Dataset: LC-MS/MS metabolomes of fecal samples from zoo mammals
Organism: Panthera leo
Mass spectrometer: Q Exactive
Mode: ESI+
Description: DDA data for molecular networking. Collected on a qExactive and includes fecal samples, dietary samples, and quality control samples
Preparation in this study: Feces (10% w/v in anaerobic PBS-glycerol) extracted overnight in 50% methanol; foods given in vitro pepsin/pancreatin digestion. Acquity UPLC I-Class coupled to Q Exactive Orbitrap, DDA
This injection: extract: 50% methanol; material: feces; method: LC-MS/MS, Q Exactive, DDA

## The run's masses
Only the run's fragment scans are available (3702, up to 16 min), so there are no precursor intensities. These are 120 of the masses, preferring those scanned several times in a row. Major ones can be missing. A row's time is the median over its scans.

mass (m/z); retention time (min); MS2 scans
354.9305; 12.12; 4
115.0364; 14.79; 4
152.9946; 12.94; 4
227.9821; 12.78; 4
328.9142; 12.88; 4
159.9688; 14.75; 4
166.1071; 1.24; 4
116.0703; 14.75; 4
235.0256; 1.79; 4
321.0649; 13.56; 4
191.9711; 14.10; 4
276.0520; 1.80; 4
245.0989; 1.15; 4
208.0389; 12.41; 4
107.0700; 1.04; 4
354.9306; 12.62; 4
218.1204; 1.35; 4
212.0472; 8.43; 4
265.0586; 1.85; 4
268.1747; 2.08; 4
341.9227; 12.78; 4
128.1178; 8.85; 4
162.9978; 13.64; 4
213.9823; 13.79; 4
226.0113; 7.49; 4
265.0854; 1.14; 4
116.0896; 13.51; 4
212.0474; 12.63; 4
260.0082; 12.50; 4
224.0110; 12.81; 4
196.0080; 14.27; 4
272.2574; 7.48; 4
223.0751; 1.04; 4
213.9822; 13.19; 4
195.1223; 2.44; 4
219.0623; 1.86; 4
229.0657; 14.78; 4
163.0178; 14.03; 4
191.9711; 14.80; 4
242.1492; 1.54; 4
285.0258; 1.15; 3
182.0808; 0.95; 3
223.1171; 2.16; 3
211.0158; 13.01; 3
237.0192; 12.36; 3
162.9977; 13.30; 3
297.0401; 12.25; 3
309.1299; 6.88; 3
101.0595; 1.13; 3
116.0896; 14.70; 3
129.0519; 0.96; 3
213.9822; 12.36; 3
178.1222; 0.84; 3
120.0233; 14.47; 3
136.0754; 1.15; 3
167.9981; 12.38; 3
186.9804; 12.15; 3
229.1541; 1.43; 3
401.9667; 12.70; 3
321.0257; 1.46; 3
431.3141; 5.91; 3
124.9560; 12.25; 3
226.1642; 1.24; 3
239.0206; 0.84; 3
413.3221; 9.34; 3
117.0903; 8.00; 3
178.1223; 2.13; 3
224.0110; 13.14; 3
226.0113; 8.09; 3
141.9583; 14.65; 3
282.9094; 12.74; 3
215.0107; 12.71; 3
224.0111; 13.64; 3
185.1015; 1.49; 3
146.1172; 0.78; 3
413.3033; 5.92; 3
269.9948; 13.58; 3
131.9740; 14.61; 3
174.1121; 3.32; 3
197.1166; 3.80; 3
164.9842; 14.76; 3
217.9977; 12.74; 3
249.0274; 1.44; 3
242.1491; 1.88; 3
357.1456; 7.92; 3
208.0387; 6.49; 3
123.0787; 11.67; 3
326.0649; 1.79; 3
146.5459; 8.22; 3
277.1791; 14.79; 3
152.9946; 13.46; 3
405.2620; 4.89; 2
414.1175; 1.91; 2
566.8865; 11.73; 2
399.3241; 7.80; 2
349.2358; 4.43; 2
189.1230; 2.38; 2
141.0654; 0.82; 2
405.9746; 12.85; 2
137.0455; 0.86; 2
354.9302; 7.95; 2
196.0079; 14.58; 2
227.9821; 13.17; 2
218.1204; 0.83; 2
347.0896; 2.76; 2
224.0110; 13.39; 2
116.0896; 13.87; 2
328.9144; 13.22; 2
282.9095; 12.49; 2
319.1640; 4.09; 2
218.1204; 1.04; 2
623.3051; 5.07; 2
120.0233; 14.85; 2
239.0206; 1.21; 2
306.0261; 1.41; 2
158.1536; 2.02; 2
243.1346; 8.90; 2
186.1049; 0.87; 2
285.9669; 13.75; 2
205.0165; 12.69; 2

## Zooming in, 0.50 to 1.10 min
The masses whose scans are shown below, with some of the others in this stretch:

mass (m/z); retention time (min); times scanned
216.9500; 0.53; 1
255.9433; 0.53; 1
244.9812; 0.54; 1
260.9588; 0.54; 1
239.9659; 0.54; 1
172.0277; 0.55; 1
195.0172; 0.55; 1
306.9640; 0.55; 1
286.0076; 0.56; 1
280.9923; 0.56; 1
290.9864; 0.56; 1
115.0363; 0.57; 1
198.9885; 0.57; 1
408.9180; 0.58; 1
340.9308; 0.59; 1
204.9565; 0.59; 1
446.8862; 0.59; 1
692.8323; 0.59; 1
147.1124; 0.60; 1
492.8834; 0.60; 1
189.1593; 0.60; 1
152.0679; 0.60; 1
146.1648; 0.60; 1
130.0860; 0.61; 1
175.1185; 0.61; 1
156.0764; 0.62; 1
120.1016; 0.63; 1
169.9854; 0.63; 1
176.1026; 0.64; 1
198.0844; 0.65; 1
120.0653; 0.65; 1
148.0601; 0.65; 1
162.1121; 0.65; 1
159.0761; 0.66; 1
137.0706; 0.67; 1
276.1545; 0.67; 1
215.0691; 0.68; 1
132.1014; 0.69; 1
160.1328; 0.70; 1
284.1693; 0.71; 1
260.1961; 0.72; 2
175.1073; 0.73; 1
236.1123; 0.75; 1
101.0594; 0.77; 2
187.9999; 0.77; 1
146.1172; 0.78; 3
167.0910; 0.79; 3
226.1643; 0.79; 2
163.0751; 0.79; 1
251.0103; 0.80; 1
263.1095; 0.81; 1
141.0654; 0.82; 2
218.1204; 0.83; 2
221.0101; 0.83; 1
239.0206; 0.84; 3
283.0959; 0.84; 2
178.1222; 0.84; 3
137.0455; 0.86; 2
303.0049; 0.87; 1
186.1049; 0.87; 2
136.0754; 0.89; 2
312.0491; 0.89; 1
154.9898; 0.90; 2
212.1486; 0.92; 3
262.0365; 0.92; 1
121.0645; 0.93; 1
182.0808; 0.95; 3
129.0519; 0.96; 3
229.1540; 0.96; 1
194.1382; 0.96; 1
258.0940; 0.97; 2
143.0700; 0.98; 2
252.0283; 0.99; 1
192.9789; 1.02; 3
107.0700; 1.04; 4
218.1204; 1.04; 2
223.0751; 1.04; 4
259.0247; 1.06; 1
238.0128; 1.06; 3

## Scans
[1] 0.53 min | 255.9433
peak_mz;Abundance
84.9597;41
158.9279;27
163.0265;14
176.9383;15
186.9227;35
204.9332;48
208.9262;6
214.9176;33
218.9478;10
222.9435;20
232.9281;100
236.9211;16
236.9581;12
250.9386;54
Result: Likely inorganic or metal-containing ion. (p = 0.80)

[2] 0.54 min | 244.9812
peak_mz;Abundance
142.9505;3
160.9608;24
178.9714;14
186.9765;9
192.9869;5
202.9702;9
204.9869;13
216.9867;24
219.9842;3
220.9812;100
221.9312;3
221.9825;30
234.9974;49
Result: Likely inorganic or metal-containing ion. (p = 0.80)

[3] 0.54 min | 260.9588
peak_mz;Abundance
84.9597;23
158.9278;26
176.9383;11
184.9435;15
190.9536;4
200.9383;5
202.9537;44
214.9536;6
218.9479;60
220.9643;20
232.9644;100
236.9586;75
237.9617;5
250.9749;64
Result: Likely inorganic or metal-containing ion. (p = 0.80)

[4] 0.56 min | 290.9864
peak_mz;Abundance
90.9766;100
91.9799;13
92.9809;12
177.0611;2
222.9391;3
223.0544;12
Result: Likely inorganic or metal-containing ion. (p = 0.80)

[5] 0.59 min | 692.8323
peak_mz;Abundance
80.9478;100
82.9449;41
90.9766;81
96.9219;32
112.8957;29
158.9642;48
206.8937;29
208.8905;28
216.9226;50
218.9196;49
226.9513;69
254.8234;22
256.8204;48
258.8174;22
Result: Likely inorganic or metal-containing ion. (p = 0.80)

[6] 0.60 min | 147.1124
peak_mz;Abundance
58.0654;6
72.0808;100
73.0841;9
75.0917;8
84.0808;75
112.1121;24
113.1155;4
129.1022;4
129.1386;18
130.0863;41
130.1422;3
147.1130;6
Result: The ion is C6H15N2O2+. (p = 1.00).
Peaks: 58.0654 = C3H8N+ (C3H7NO2 lost); 72.0808 = C4H10N+ (C2H5NO2 lost); 75.0917 = C3H11N2+ (C3H4O2 lost); 84.0808 = C5H10N+ (CH5NO2 lost); 130.0863 = C6H12NO2+ (NH3 lost); 147.1130 = C6H15N2O2+ precursor

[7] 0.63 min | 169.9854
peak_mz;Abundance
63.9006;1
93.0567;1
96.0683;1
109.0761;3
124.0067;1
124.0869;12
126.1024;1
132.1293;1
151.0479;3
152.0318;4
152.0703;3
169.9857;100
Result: Not annotated.

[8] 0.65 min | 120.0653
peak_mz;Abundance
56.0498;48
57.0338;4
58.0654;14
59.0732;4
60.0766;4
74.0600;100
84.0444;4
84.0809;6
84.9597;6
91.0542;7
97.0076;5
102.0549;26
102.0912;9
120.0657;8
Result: Ion C4H10NO3+, likely [M+H]+ of C4H9NO3; structure open. (p = 0.97). Class: Carboxylic acids and derivatives.
Possible structures for C4H9NO3 [M+H]+ (probability): 16% threonine, CC(O)C(N)C(=O)O; 84% something else
Peaks: 56.0498 = C3H6N+ (CH2O2 + H2O lost); 58.0654 = C3H8N+ (CH2O3 lost); 74.0600 = C3H8NO+ (CH2O2 lost); 102.0549 = C4H8NO2+ (H2O lost); 120.0657 = C4H10NO3+ precursor

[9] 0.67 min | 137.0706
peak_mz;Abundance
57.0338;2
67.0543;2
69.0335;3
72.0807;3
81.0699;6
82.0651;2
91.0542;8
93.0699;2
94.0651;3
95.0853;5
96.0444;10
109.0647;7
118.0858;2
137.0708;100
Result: The ion is C7H9N2O+. (p = 1.00).
Peaks: 57.0338 = C3H5O+ (C4H4N2 lost); 67.0543 = C5H7+ (C2H2N2O lost); 69.0335 = C4H5O+ (C3H4N2 lost); 81.0699 = C6H9+ (CN2O lost); 82.0651 = C5H8N+ (C2HNO lost); 94.0651 = C6H8N+ (HNCO lost); 96.0444 = C5H6NO+ (C2H3N lost); 137.0708 = C7H9N2O+ precursor

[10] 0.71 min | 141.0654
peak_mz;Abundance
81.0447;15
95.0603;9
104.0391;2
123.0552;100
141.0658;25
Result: [M+H]+ of C6H8N2O2; best candidate, uncertain: imidazole propionate, O=C(O)CCc1c[nH]cn1. (p = 0.53). Class: Azoles.
Possible structures for C6H8N2O2 [M+H]+ (probability): 53% imidazole propionate, O=C(O)CCc1c[nH]cn1; 5% 2-(1,2-dihydropyrazin-2-yl)acetic acid, O=C(O)CC1C=NC=CN1; 42% something else
Peaks: 81.0447 = C4H5N2+ (C2H4O2 lost); 95.0603 = C5H7N2+ (CH2O2 lost); 123.0552 = C6H7N2O+ (H2O lost); 141.0658 = C6H9N2O2+ precursor

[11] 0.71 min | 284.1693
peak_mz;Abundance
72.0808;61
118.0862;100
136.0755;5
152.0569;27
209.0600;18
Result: Small ions: 136.0755 C8H10NO+, 118.0862 C5H12NO2+, 72.0808 C4H10N+. Formula candidates: C11H26NO7+, score 0.47.

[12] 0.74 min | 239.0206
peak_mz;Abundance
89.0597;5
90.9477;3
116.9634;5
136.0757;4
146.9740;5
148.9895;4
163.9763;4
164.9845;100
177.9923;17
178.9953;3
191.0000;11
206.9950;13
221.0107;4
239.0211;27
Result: Reads as iron adduct ion (FeC6H15O6+). (p = 0.93)

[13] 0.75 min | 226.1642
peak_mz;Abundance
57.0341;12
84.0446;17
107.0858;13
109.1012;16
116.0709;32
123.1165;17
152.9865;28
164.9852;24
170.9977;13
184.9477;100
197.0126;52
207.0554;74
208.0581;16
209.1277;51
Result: Small ions: 109.1012 C8H13+, 107.0858 C8H11+.

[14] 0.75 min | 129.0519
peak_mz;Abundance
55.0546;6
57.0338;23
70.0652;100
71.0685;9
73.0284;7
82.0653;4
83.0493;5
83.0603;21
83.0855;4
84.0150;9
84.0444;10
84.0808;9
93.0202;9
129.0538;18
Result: Small ions: 84.0444 C4H6NO+, 83.0603 C4H7N2+, 73.0284 C3H5O2+, 57.0338 C3H5O+.

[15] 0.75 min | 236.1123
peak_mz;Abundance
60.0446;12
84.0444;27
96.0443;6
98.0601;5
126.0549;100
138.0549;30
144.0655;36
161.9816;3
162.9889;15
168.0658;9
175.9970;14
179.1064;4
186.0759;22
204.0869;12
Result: Likely Methyl 2-acetamido-2-deoxy-glucopyranoside, COC1OC(CO)C(O)C(O)C1NC(C)=O or a close isomer (C9H17NO6, [M+H]+). (p = 0.82). Class: Organooxygen compounds.
Possible structures for C9H17NO6 [M+H]+ (probability): 29% Methyl 2-acetamido-2-deoxy-glucopyranoside, COC1OC(CO)C(O)C(O)C1NC(C)=O; 4% COC1OC(CO)C(O)C(NC(C)=O)C1O; 3% COC1OC(C(O)CO)C(O)C1NC(C)=O; 64% something else
Peaks: 60.0446 = C2H6NO+; 84.0444 = C4H6NO+; 96.0443 = C5H6NO+; 98.0601 = C5H8NO+; 126.0549 = C6H8NO2+; 138.0549 = C7H8NO2+; 144.0655 = C6H10NO3+ (C3H8O3 lost); 168.0658 = C8H10NO3+; 186.0759 = C8H12NO4+; 204.0869 = C8H14NO5+ (CH4O lost)

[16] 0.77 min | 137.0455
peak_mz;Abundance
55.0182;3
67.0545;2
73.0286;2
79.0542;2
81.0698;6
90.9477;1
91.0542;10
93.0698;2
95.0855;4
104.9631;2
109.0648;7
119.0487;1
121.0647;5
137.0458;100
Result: The ion is C5H5N4O+.

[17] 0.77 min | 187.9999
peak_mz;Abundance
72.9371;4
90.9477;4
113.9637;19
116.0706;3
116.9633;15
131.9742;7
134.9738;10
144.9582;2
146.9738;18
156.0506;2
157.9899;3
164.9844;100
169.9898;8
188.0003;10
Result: Likely inorganic or metal-containing ion. (p = 0.80)

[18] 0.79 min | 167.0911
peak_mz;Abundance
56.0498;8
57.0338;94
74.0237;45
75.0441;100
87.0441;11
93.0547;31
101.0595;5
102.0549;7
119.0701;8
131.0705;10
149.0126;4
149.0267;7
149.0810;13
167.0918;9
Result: Likely Diglycerol, OCC(O)COCC(O)CO (C6H14O5, [M+H]+). (p = 0.75). Class: Glycerolipids.
Possible structures for C6H14O5 [M+H]+ (probability): 75% Diglycerol, OCC(O)COCC(O)CO; 25% something else
Peaks: 57.0338 = C3H5O+; 75.0441 = C3H7O2+ (C3H8O3 lost); 87.0441 = C4H7O2+; 93.0547 = C3H9O3+ (C3H6O2 lost); 101.0595 = C5H9O2+; 119.0701 = C5H11O3+ (CH4O2 lost); 131.0705 = C6H11O3+ (2 H2O lost); 149.0810 = C6H13O4+ (H2O lost); 167.0918 = C6H15O5+ precursor

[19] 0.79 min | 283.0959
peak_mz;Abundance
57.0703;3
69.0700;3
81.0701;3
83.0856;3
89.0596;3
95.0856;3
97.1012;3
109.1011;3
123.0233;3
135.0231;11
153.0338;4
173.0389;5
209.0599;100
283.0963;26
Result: Ion formula probably C17H15O4+. The call may need more than this one scan. (p = 0.60).
Peaks: 209.0599 = C14H9O2+ (C3H6O2 lost); 283.0963 = C17H15O4+ precursor

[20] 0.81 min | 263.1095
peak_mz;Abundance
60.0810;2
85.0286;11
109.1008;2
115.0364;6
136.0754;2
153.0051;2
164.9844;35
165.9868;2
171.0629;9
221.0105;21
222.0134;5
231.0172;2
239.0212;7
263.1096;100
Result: Ion C9H20NaO7+, likely [M+Na]+ of C9H20O7; structure open.

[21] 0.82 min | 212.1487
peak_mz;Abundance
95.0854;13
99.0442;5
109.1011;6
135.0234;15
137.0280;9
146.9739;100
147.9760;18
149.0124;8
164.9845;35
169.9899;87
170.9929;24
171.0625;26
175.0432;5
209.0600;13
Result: Ion formula probably C8H22NO5+. Another ion of the same compound would help confirm this. Much of the strong signal is not assigned to this ion.

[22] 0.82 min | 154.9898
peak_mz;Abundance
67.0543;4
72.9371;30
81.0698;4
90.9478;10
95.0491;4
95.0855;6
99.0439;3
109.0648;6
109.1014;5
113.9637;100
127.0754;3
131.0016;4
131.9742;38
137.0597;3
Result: Likely inorganic or metal-containing ion. (p = 0.80)

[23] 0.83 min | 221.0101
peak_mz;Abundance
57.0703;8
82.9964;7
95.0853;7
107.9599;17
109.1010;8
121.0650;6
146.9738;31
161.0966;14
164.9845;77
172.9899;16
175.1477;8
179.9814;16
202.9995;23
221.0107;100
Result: Reads as iron adduct ion (FeC6H13O5+). (p = 0.71)

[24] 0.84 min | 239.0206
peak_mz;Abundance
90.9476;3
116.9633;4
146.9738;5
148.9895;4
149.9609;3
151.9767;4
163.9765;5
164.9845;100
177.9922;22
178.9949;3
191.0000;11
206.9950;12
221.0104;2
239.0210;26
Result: Reads as iron adduct ion (FeC6H15O6+). (p = 0.93)

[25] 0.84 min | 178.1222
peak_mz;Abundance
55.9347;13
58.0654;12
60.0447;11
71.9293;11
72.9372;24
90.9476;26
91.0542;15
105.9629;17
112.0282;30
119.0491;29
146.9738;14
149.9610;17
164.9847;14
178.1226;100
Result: Ion formula probably C11H16NO+. Much of the strong signal is not assigned to this ion.

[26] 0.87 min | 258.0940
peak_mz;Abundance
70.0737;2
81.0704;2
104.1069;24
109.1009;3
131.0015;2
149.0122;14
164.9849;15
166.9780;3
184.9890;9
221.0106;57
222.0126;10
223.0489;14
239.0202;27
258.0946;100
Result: The ion is C9H17NNaO6+. Another ion of the same compound would help confirm this. Much of the strong signal is not assigned to this ion.

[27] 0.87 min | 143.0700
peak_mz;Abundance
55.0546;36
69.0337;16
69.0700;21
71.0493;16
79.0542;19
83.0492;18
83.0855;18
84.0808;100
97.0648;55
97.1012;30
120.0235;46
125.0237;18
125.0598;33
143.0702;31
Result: Mass differences fit H2O to 125.0598, CH2O2 to 97.0648, CH2O2 + H2O to 79.0542, C2H2O3 to 69.0700. Small ions: 125.0598 C7H9O2+, 97.0648 C6H9O+, 83.0855 C6H11+, 83.0492 C5H7O+, 79.0542 C6H7+, 71.0493 C4H7O+, 69.0700 C5H9+, 69.0337 C4H5O+, 55.0546 C4H7+.

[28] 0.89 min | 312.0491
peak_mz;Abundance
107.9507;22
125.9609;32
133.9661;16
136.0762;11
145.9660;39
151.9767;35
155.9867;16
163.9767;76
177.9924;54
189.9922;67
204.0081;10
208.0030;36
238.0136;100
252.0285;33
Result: Reads as iron adduct ion (FeC9H20O8+). (p = 0.84)

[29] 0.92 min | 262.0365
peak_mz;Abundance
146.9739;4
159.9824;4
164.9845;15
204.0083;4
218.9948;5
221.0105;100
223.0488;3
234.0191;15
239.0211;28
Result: Ion formula probably C9H12NO6S+. This scan alone may not settle the call. (p = 0.79).
Peaks: 146.9739 = C4H3O4S+; 164.9845 = C4H5O5S+ (C5H7NO lost); 218.9948 = C7H7O6S+ (C2H5N lost); 221.0105 = C7H9O6S+ (C2H3N lost); 234.0191 = C8H10O6S+•

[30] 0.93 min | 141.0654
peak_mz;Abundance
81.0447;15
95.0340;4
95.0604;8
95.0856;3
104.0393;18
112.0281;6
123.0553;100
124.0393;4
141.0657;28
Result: [M+H]+ of C6H8N2O2; best candidate, uncertain: imidazole propionate, O=C(O)CCc1c[nH]cn1. (p = 0.60).
Possible structures for C6H8N2O2 [M+H]+ (probability): 60% imidazole propionate, O=C(O)CCc1c[nH]cn1; 10% 2-(1,2-dihydropyrazin-2-yl)acetic acid, O=C(O)CC1C=NC=CN1; 5% 2-(1,2-dihydropyrimidin-2-yl)acetic acid, O=C(O)CC1N=CC=CN1; 25% something else
Peaks: 81.0447 = C4H5N2+ (C2H4O2 lost); 95.0604 = C5H7N2+ (CH2O2 lost); 123.0553 = C6H7N2O+ (H2O lost); 124.0393 = C6H6NO2+ (NH3 lost); 141.0657 = C6H9N2O2+ precursor

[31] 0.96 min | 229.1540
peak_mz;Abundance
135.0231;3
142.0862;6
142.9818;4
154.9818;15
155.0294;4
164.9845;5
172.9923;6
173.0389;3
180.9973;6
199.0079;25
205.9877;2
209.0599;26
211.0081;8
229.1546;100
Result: The ion is C11H21N2O3+. This scan alone may not settle the call.

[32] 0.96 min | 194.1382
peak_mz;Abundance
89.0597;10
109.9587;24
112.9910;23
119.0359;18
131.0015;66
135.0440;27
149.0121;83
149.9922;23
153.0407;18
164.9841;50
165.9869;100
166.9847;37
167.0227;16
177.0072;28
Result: Ion formula probably C8H20NO4+. This scan alone may not settle the call. Much of the strong signal is not assigned to this ion.

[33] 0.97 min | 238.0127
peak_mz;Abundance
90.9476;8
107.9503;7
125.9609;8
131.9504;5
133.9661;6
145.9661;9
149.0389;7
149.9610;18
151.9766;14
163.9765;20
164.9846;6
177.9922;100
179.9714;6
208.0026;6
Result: Likely inorganic or metal-containing ion. (p = 0.80)

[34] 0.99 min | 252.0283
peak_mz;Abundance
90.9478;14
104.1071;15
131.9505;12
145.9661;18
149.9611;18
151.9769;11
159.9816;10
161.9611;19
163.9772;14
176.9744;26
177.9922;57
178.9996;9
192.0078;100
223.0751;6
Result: Reads as iron adduct ion (FeC7H16O6+). (p = 0.90)

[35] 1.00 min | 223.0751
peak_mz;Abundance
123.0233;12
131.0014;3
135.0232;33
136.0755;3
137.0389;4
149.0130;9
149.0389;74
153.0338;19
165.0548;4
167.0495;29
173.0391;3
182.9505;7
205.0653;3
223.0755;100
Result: Ion formula probably C10H16NaO2S+. Another ion of the same compound would help confirm this. (p = 0.53).
Peaks: 123.0233 = C5H8NaS+; 135.0232 = C6H8NaS+ (C4H8O2 lost); 137.0389 = C6H10NaS+ (C4H6O2 lost); 149.0389 = C7H10NaS+ (C3H6O2 lost); 153.0338 = C6H10NaOS+ (C4H6O lost); 167.0495 = C7H12NaOS+ (C3H4O lost); 205.0653 = C10H14NaOS+ (H2O lost); 223.0755 = C10H16NaO2S+ precursor

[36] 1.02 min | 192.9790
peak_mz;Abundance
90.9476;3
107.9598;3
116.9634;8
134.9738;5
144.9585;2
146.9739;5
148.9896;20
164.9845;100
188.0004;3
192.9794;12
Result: Likely inorganic or metal-containing ion. (p = 0.80)

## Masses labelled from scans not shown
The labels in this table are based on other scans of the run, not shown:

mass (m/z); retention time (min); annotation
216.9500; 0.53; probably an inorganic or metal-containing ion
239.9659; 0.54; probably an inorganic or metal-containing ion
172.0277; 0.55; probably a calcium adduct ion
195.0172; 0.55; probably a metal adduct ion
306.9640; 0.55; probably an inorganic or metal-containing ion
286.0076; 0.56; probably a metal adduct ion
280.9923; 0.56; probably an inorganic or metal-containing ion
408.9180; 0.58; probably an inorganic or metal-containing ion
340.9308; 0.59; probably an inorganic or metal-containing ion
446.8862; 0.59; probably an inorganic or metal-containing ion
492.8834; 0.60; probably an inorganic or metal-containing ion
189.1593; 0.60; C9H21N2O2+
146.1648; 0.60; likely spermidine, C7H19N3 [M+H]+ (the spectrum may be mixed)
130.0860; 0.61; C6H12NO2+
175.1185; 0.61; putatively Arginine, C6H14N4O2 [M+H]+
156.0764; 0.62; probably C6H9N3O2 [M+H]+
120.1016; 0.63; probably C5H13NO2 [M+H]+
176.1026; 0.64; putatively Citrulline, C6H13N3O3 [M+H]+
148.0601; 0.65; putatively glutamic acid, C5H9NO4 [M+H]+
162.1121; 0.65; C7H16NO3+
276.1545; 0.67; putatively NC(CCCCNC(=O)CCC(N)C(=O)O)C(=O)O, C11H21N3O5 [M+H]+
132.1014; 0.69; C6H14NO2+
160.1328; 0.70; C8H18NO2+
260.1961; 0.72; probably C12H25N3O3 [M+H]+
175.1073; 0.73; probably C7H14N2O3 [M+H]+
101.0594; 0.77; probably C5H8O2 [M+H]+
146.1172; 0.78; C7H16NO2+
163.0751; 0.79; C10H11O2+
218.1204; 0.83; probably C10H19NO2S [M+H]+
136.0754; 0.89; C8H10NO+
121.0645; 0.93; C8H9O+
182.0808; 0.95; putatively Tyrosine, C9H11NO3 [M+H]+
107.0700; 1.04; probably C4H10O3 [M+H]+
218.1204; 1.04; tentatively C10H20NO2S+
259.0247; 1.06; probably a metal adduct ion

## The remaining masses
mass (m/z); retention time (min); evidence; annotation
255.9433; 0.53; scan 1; probably an inorganic or metal-containing ion
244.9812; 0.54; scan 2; probably an inorganic or metal-containing ion
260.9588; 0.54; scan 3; probably an inorganic or metal-containing ion
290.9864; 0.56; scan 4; probably an inorganic or metal-containing ion
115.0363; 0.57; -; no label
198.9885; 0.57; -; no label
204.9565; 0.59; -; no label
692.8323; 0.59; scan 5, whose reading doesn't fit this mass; no label
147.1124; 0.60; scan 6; C6H15N2O2+
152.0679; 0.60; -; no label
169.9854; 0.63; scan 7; no label
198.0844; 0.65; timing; probably [M+Na]+ of the molecule that gives 176.1026 (putatively Citrulline)
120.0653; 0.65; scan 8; probably C4H9NO3 [M+H]+
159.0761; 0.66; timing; probably [M+H-NH3]+ of the molecule that gives 176.1026 (putatively Citrulline)
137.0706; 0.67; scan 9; C7H9N2O+
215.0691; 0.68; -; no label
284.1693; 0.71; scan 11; no label
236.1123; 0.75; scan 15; likely Methyl 2-acetamido-2-deoxy-glucopyranoside or an isomer, C9H17NO6 [M+H]+
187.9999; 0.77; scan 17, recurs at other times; probably an inorganic or metal-containing ion (perhaps background, or a peak's tail)
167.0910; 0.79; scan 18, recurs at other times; likely Diglycerol, C6H14O5 [M+H]+ (perhaps background, or a peak's tail)
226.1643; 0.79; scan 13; no label
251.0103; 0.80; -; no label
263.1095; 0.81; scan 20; probably C9H20O7 [M+Na]+
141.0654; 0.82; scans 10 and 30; tentatively imidazole propionate, C6H8N2O2 [M+H]+
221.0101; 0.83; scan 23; probably an iron adduct ion
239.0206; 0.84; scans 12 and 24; probably an iron adduct ion
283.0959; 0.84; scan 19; tentatively C17H15O4+
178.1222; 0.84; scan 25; tentatively C11H16NO+ (the spectrum may be mixed)
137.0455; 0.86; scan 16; probably C5H5N4O+
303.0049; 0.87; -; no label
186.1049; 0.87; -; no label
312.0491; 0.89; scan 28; probably an iron adduct ion
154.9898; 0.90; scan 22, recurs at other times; probably an inorganic or metal-containing ion (perhaps background, or a peak's tail)
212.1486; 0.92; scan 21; tentatively C8H22NO5+ (the spectrum may be mixed)
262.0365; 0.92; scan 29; tentatively C9H12NO6S+
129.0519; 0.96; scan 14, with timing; probably [M+Na]+ of the molecule that gives 107.0700 (C4H10O3)
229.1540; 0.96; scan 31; probably C11H21N2O3+
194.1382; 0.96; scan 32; tentatively C8H20NO4+ (the spectrum may be mixed)
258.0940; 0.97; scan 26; probably C9H17NNaO6+ (the spectrum may be mixed)
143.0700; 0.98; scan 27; no label
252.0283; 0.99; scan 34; probably an iron adduct ion
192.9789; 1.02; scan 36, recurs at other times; probably an inorganic or metal-containing ion (perhaps background, or a peak's tail)
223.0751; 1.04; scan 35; tentatively C10H16NaO2S+
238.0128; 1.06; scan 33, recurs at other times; probably an inorganic or metal-containing ion (perhaps background, or a peak's tail)

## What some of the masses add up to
- At 0.64 min, 3 masses probably come from one molecule, putatively Citrulline (C6H13N3O3): 176.1026 [M+H]+, 198.0844 [M+Na]+ and 159.0761 [M+H-NH3]+.
- At 1.04 min, 2 masses probably come from one molecule, C4H10O3: 107.0700 [M+H]+ and 129.0519 [M+Na]+.